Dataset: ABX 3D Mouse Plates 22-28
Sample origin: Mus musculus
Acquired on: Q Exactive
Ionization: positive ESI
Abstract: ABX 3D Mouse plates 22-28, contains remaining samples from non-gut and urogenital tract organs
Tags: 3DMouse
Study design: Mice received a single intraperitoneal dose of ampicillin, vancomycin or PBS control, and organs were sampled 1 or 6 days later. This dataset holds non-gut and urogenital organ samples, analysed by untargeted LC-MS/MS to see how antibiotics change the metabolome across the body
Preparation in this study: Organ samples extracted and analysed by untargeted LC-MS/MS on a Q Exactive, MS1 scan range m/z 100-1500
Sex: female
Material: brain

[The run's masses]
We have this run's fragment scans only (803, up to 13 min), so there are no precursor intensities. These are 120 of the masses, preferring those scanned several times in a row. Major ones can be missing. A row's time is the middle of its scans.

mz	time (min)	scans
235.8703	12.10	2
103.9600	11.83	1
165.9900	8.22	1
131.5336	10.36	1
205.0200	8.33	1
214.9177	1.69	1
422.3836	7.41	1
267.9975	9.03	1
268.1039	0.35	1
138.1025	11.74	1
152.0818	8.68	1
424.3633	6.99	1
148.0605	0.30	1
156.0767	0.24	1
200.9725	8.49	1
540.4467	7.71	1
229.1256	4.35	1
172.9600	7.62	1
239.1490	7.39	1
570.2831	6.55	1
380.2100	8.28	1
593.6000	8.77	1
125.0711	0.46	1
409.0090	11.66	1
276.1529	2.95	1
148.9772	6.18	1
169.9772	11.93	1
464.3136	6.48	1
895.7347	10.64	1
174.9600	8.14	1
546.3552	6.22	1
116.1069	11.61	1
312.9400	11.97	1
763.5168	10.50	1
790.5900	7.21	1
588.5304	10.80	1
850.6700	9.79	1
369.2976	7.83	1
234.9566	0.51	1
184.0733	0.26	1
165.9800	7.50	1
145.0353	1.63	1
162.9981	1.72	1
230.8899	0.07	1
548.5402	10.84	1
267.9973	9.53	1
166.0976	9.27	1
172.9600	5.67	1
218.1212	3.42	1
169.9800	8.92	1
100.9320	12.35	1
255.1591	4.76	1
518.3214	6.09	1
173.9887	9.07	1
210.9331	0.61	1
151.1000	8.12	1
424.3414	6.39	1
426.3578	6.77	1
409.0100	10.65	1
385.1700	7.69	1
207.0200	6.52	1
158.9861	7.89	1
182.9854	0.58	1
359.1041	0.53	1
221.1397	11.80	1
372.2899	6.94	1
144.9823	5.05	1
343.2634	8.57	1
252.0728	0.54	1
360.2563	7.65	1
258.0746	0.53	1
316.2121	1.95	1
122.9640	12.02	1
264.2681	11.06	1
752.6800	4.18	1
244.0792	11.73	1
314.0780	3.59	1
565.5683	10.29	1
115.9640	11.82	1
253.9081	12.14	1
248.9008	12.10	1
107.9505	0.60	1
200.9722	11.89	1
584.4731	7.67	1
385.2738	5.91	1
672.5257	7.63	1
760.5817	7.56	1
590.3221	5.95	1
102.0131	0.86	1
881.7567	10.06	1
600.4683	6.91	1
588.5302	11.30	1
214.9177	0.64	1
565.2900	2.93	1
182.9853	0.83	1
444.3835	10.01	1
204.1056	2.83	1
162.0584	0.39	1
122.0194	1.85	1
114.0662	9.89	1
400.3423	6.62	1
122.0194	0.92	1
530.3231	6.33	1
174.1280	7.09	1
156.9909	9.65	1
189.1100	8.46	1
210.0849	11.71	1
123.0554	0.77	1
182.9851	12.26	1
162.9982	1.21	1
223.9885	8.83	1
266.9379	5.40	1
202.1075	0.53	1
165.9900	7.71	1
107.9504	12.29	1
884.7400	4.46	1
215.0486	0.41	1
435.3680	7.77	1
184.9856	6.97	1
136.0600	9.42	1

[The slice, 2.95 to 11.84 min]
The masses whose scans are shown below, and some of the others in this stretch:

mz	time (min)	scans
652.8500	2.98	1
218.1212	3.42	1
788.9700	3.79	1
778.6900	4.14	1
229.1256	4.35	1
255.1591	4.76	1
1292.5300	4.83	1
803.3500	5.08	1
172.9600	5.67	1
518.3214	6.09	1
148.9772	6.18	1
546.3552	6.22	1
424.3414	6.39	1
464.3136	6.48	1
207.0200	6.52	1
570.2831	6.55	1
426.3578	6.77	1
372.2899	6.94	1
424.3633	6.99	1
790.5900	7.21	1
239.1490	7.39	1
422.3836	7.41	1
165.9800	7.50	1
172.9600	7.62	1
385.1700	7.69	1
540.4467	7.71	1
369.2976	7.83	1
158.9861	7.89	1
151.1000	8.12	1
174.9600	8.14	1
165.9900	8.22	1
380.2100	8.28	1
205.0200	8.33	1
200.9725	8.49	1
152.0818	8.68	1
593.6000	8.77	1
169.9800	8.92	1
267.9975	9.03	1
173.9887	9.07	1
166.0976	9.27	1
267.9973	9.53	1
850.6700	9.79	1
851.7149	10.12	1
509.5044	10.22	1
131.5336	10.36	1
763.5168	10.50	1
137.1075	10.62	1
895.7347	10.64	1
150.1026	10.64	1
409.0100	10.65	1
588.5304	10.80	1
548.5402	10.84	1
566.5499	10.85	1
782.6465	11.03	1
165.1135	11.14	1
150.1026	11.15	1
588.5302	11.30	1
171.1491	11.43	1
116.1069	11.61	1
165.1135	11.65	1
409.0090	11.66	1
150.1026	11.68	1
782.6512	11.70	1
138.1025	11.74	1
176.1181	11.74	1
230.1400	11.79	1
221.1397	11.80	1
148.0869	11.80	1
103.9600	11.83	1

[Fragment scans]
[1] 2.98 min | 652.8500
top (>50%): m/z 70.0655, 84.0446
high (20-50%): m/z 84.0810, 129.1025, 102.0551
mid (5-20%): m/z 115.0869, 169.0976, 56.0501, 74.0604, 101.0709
Fragments with one fitting formula: 169.0976 C8H13N2O2+, 129.1025 C6H13N2O+, 115.0869 C5H11N2O+, 102.0551 C4H8NO2+, 101.0709 C4H9N2O+, 84.0810 C5H10N+, 84.0446 C4H6NO+, 74.0604 C3H8NO+, 70.0655 C4H8N+, 56.0501 C3H6N+. Commonly read as 84.0810 (lysine or pipecolate immonium), 84.0446 (glutamate or glutamine fragment), 70.0655 (proline immonium), though other structures fit.

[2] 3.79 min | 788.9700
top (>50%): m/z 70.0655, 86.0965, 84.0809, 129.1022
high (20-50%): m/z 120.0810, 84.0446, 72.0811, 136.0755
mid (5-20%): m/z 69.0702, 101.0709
Fragments with one fitting formula: 129.1022 C6H13N2O+, 120.0810 C8H10N+, 101.0709 C4H9N2O+, 86.0965 C5H12N+, 84.0809 C5H10N+, 84.0446 C4H6NO+, 72.0811 C4H10N+, 70.0655 C4H8N+, 69.0702 C5H9+. Commonly read as 120.0810 (phenylalanine immonium), 86.0965 (leucine or isoleucine immonium), 84.0809 (lysine or pipecolate immonium), though other structures fit.

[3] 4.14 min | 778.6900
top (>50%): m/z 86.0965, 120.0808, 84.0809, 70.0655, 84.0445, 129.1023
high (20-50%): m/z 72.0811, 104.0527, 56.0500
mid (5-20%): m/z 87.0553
Fragments with one fitting formula: 129.1023 C6H13N2O+, 120.0808 C8H10N+, 87.0553 C3H7N2O+, 86.0965 C5H12N+, 84.0809 C5H10N+, 84.0445 C4H6NO+, 72.0811 C4H10N+, 70.0655 C4H8N+, 56.0500 C3H6N+. Commonly read as 120.0808 (phenylalanine immonium), 86.0965 (leucine or isoleucine immonium), 84.0809 (lysine or pipecolate immonium), though other structures fit.

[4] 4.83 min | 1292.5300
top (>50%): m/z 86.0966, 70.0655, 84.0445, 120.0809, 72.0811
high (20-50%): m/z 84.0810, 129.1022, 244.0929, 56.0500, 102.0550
Fragments with one fitting formula: 129.1022 C6H13N2O+, 120.0809 C8H10N+, 102.0550 C4H8NO2+, 86.0966 C5H12N+, 84.0810 C5H10N+, 84.0445 C4H6NO+, 72.0811 C4H10N+, 70.0655 C4H8N+, 56.0500 C3H6N+. Commonly read as 120.0809 (phenylalanine immonium), 86.0966 (leucine or isoleucine immonium), 84.0810 (lysine or pipecolate immonium), though other structures fit.

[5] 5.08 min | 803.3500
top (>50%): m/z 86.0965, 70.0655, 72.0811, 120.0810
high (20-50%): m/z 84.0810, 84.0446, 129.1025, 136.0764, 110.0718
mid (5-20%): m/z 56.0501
Fragments with one fitting formula: 136.0764 C8H10NO+, 129.1025 C6H13N2O+, 120.0810 C8H10N+, 86.0965 C5H12N+, 84.0810 C5H10N+, 84.0446 C4H6NO+, 72.0811 C4H10N+, 70.0655 C4H8N+, 56.0501 C3H6N+. Commonly read as 136.0764 (tyrosine immonium), 120.0810 (phenylalanine immonium), 86.0965 (leucine or isoleucine immonium), though other structures fit.

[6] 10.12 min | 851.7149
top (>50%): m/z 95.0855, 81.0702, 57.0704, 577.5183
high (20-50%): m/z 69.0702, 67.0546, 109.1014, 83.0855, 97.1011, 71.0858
C53H96NaO6+; most likely C53H96O6 as [M+Na]+. No structure assigned. Estimated probability 0.89. Class: Glycerolipids.
Assigned peaks: 57.0704 = C4H9+; 67.0546 = C5H7+; 69.0702 = C5H9+; 71.0858 = C5H11+; 81.0702 = C6H9+; 83.0855 = C6H11+; 95.0855 = C7H11+; 97.1011 = C7H13+; 109.1014 = C8H13+

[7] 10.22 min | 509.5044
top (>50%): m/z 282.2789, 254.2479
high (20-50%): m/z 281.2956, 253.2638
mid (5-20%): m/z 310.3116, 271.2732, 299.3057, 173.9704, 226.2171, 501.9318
C32H65N2O2+; most likely C32H64N2O2 as [M+H]+. No structure assigned. Estimated probability 0.93. Class: Fatty Acyls.
Candidates for C32H64N2O2 [M+H]+, with the chance of each: N-[2-(tetradecanoylamino)ethyl]hexadecanamide, CCCCCCCCCCCCCCCC(=O)NCCNC(=O)CCCCCCCCCCCCC: 50%; something else: 50%
Assigned peaks: 226.2171 = C14H28NO+; 253.2638 = C16H33N2+; 254.2479 = C16H32NO+; 281.2956 = C18H37N2+; 282.2789 = C18H36NO+; 299.3057 = C18H39N2O+; 310.3116 = C20H40NO+

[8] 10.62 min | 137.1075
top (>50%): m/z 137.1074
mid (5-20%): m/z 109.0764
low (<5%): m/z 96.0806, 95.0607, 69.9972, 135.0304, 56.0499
C8H13N2+; most likely C8H12N2 as [M+H]+. No structure assigned. Estimated probability 0.98.
Candidates for C8H12N2 [M+H]+, with the chance of each: 2-ethyl-3,5-dimethylpyrazine, CCc1ncc(C)nc1C: 46%; 2-cyclobutyl-1-methylimidazole, Cn1ccnc1C1CCC1: 4%; something else: 50%
Assigned peaks: 56.0499 = C3H6N+; 95.0607 = C5H7N2+; 96.0806 = C6H10N+; 109.0764 = C6H9N2+; 137.1074 = precursor

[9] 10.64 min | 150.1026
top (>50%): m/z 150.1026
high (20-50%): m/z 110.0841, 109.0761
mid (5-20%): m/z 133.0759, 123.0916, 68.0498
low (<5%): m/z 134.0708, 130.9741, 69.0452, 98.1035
The ion is C8H12N3+. Estimated probability 1.00.
Assigned peaks: 68.0498 = C4H6N+; 69.0452 = C3H5N2+; 109.0761 = C6H9N2+; 123.0916 = C7H11N2+; 133.0759 = C8H9N2+; 134.0708 = C7H8N3+; 150.1026 = precursor

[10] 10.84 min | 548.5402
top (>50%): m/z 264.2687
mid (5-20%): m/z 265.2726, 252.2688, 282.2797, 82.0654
Level 3: Cer 18:1;O2/18:0 | C36H71NO3 | [M+H-H2O]+. Double-bond positions are not determined.
Assigned peaks: 82.0654 = C5H8N+; 252.2688 = C17H34N+; 264.2687 = C18H34N+; 282.2797 = C18H36NO+

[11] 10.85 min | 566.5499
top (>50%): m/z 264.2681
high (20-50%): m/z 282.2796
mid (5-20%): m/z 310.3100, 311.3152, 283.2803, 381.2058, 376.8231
The fragments point to ceramide: Cer 18:1;O2/18:0, C36H71NO3, [M+H]+.
Assigned peaks: 264.2681 = C18H34N+; 282.2796 = C18H36NO+; 310.3100 = C20H40NO+

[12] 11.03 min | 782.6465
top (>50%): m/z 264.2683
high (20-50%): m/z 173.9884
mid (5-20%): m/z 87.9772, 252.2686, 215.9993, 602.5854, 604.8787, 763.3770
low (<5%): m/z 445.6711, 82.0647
HexCer 18:1;O2/22:1, C46H87NO8, [M+H]+; hexosylceramide by its class-specific fragments. Double-bond positions are not determined.
Assigned peaks: 82.0647 = C5H8N+; 252.2686 = C17H34N+; 264.2683 = C18H34N+; 602.5854 = C40H76NO2+

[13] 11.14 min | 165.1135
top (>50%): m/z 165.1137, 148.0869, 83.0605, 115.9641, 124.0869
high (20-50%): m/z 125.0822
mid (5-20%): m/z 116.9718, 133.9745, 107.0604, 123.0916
The ion is C8H13N4+. Estimated probability 1.00.
Assigned peaks: 83.0605 = C4H7N2+; 107.0604 = C6H7N2+; 123.0916 = C7H11N2+; 124.0869 = C6H10N3+; 125.0822 = C5H9N4+; 148.0869 = C8H10N3+; 165.1137 = precursor

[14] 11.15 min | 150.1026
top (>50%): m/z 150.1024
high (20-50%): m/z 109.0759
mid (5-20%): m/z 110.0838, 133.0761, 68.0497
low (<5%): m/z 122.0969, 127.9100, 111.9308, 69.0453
The ion is C8H12N3+. Estimated probability 1.00.
Assigned peaks: 68.0497 = C4H6N+; 69.0453 = C3H5N2+; 109.0759 = C6H9N2+; 133.0761 = C8H9N2+; 150.1024 = precursor

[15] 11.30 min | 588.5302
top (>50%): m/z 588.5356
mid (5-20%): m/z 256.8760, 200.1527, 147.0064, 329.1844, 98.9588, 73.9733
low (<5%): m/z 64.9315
Best ion formula, uncertain: C36H71NNaO3+. Another ion of the same compound would help confirm this.

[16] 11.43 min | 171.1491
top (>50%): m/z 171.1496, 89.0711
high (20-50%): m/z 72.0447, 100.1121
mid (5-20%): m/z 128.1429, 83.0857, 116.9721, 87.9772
C9H19N2O+; most likely C9H18N2O as [M+H]+. No structure assigned. Estimated probability 0.91.
Assigned peaks: 72.0447 = C3H6NO+; 83.0857 = C6H11+; 89.0711 = C3H9N2O+; 100.1121 = C6H14N+; 128.1429 = C8H18N+; 171.1496 = precursor

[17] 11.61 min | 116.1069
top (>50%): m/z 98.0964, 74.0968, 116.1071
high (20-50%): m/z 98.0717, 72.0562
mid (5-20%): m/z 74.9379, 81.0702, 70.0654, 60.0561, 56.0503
The ion is C6H14NO+. Estimated probability 1.00.
Assigned peaks: 56.0503 = C3H6N+; 70.0654 = C4H8N+; 74.0968 = C4H12N+; 81.0702 = C6H9+; 98.0964 = C6H12N+; 116.1071 = precursor

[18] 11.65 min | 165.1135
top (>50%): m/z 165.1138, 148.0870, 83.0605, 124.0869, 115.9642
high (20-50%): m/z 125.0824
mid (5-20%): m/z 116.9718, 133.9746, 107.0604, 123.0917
The ion is C8H13N4+. Estimated probability 1.00.
Assigned peaks: 83.0605 = C4H7N2+; 107.0604 = C6H7N2+; 123.0917 = C7H11N2+; 124.0869 = C6H10N3+; 125.0824 = C5H9N4+; 148.0870 = C8H10N3+; 165.1138 = precursor

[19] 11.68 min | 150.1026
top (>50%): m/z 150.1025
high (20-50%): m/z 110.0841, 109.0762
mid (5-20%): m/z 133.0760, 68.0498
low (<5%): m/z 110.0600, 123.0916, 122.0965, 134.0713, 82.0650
The ion is C8H12N3+. Estimated probability 1.00.
Assigned peaks: 68.0498 = C4H6N+; 82.0650 = C5H8N+; 109.0762 = C6H9N2+; 123.0916 = C7H11N2+; 133.0760 = C8H9N2+; 134.0713 = C7H8N3+; 150.1025 = precursor

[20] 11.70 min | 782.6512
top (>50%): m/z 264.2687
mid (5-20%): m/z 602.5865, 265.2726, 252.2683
The fragments point to hexosylceramide: HexCer 18:1;O2/22:1, C46H87NO8, [M+H]+. Double-bond positions are not determined.
Assigned peaks: 252.2683 = C17H34N+; 264.2687 = C18H34N+; 602.5865 = C40H76NO2+

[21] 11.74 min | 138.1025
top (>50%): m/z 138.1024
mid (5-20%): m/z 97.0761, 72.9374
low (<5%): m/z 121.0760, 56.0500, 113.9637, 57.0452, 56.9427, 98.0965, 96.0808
The ion is C7H12N3+. Estimated probability 1.00.
Assigned peaks: 56.0500 = C3H6N+; 57.0452 = C2H5N2+; 96.0808 = C6H10N+; 97.0761 = C5H9N2+; 98.0965 = C6H12N+; 121.0760 = C7H9N2+; 138.1024 = precursor

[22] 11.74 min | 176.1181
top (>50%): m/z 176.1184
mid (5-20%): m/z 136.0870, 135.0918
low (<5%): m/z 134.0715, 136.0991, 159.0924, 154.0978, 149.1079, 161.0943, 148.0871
The ion is C10H14N3+. Estimated probability 0.99.
Assigned peaks: 134.0715 = C7H8N3+; 135.0918 = C8H11N2+; 136.0870 = C7H10N3+; 136.0991 = C8H12N2+•; 148.0871 = C8H10N3+; 149.1079 = C9H13N2+; 159.0924 = C10H11N2+; 161.0943 = C9H11N3+•; 176.1184 = precursor

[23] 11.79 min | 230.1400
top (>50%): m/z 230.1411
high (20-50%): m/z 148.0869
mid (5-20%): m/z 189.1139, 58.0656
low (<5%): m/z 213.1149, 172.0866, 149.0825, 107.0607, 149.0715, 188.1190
The ion is C12H16N5+. Estimated probability 1.00.
Assigned peaks: 58.0656 = C3H8N+; 107.0607 = C6H7N2+; 148.0869 = C8H10N3+; 149.0825 = C7H9N4+; 172.0866 = C10H10N3+; 188.1190 = C11H14N3+; 189.1139 = C10H13N4+; 230.1411 = precursor

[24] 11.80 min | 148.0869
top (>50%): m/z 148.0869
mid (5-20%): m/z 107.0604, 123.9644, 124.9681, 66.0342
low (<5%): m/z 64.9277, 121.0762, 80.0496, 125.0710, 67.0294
The ion is C8H10N3+. May be an in-source fragment. Estimated probability 1.00.
Assigned peaks: 66.0342 = C4H4N+; 67.0294 = C3H3N2+; 80.0496 = C5H6N+; 107.0604 = C6H7N2+; 121.0762 = C7H9N2+; 148.0869 = precursor

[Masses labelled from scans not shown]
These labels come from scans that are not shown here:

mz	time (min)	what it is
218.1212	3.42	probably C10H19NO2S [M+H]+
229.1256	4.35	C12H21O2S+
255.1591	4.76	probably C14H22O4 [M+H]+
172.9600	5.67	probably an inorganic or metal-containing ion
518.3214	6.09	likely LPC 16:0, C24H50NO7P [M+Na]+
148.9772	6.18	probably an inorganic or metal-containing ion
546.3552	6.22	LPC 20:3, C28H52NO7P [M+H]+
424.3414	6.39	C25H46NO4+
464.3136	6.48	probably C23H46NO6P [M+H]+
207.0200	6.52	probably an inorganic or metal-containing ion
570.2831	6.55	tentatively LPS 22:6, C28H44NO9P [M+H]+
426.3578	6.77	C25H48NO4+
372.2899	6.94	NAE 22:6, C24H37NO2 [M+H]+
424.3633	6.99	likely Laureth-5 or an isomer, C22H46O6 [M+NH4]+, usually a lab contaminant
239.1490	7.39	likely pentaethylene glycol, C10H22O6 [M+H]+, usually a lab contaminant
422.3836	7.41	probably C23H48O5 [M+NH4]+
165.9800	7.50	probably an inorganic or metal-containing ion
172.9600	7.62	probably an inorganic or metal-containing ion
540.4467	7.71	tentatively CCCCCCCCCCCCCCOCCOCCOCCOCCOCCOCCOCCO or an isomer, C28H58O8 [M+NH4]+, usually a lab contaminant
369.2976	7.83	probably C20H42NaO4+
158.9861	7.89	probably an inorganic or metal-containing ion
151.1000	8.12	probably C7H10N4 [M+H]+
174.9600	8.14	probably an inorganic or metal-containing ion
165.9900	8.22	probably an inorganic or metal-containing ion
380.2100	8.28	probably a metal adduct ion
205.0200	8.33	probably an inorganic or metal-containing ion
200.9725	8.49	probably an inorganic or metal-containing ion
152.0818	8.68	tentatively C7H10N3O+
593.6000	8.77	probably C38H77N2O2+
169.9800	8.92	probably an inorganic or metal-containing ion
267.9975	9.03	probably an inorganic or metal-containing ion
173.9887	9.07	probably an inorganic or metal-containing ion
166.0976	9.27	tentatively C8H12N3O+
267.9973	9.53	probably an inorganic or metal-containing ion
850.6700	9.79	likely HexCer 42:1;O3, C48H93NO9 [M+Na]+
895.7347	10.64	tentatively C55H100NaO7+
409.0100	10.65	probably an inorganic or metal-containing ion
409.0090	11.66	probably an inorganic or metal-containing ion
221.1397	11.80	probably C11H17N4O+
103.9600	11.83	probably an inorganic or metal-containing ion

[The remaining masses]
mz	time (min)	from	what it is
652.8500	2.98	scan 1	unlabelled
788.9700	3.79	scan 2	unlabelled
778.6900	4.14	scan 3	unlabelled
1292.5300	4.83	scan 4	unlabelled
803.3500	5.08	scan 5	unlabelled
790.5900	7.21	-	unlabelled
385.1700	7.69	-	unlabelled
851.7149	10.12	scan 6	probably C53H96O6 [M+Na]+
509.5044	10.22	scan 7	probably C32H64N2O2 [M+H]+
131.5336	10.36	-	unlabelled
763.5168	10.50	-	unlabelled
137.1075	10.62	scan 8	probably C8H12N2 [M+H]+
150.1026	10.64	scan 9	C8H12N3+
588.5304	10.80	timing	probably [M+Na]+ of the molecule that gives 566.5499 (Cer 18:1;O2/18:0)
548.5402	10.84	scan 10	Cer 18:1;O2/18:0, C36H71NO3 [M+H-H2O]+
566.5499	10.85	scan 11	Cer 18:1;O2/18:0, C36H71NO3 [M+H]+
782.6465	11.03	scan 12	HexCer 18:1;O2/22:1, C46H87NO8 [M+H]+
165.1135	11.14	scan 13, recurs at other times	C8H13N4+ (perhaps background, or a peak's tail)
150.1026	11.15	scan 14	C8H12N3+
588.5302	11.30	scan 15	tentatively C36H71NNaO3+
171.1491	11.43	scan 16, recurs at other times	probably C9H18N2O [M+H]+ (perhaps background, or a peak's tail)
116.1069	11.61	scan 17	C6H14NO+
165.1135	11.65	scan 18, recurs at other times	C8H13N4+ (perhaps background, or a peak's tail)
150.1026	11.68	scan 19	C8H12N3+
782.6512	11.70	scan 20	HexCer 18:1;O2/22:1, C46H87NO8 [M+H]+
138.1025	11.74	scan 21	C7H12N3+
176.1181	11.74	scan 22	C10H14N3+
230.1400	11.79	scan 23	C12H16N5+
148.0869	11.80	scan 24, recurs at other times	C8H10N3+ (perhaps background, or a peak's tail)

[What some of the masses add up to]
- At 10.85 min, 2 masses probably come from one molecule, Cer 18:1;O2/18:0 (C36H71NO3): 566.5499 [M+H]+ and 588.5304 [M+Na]+.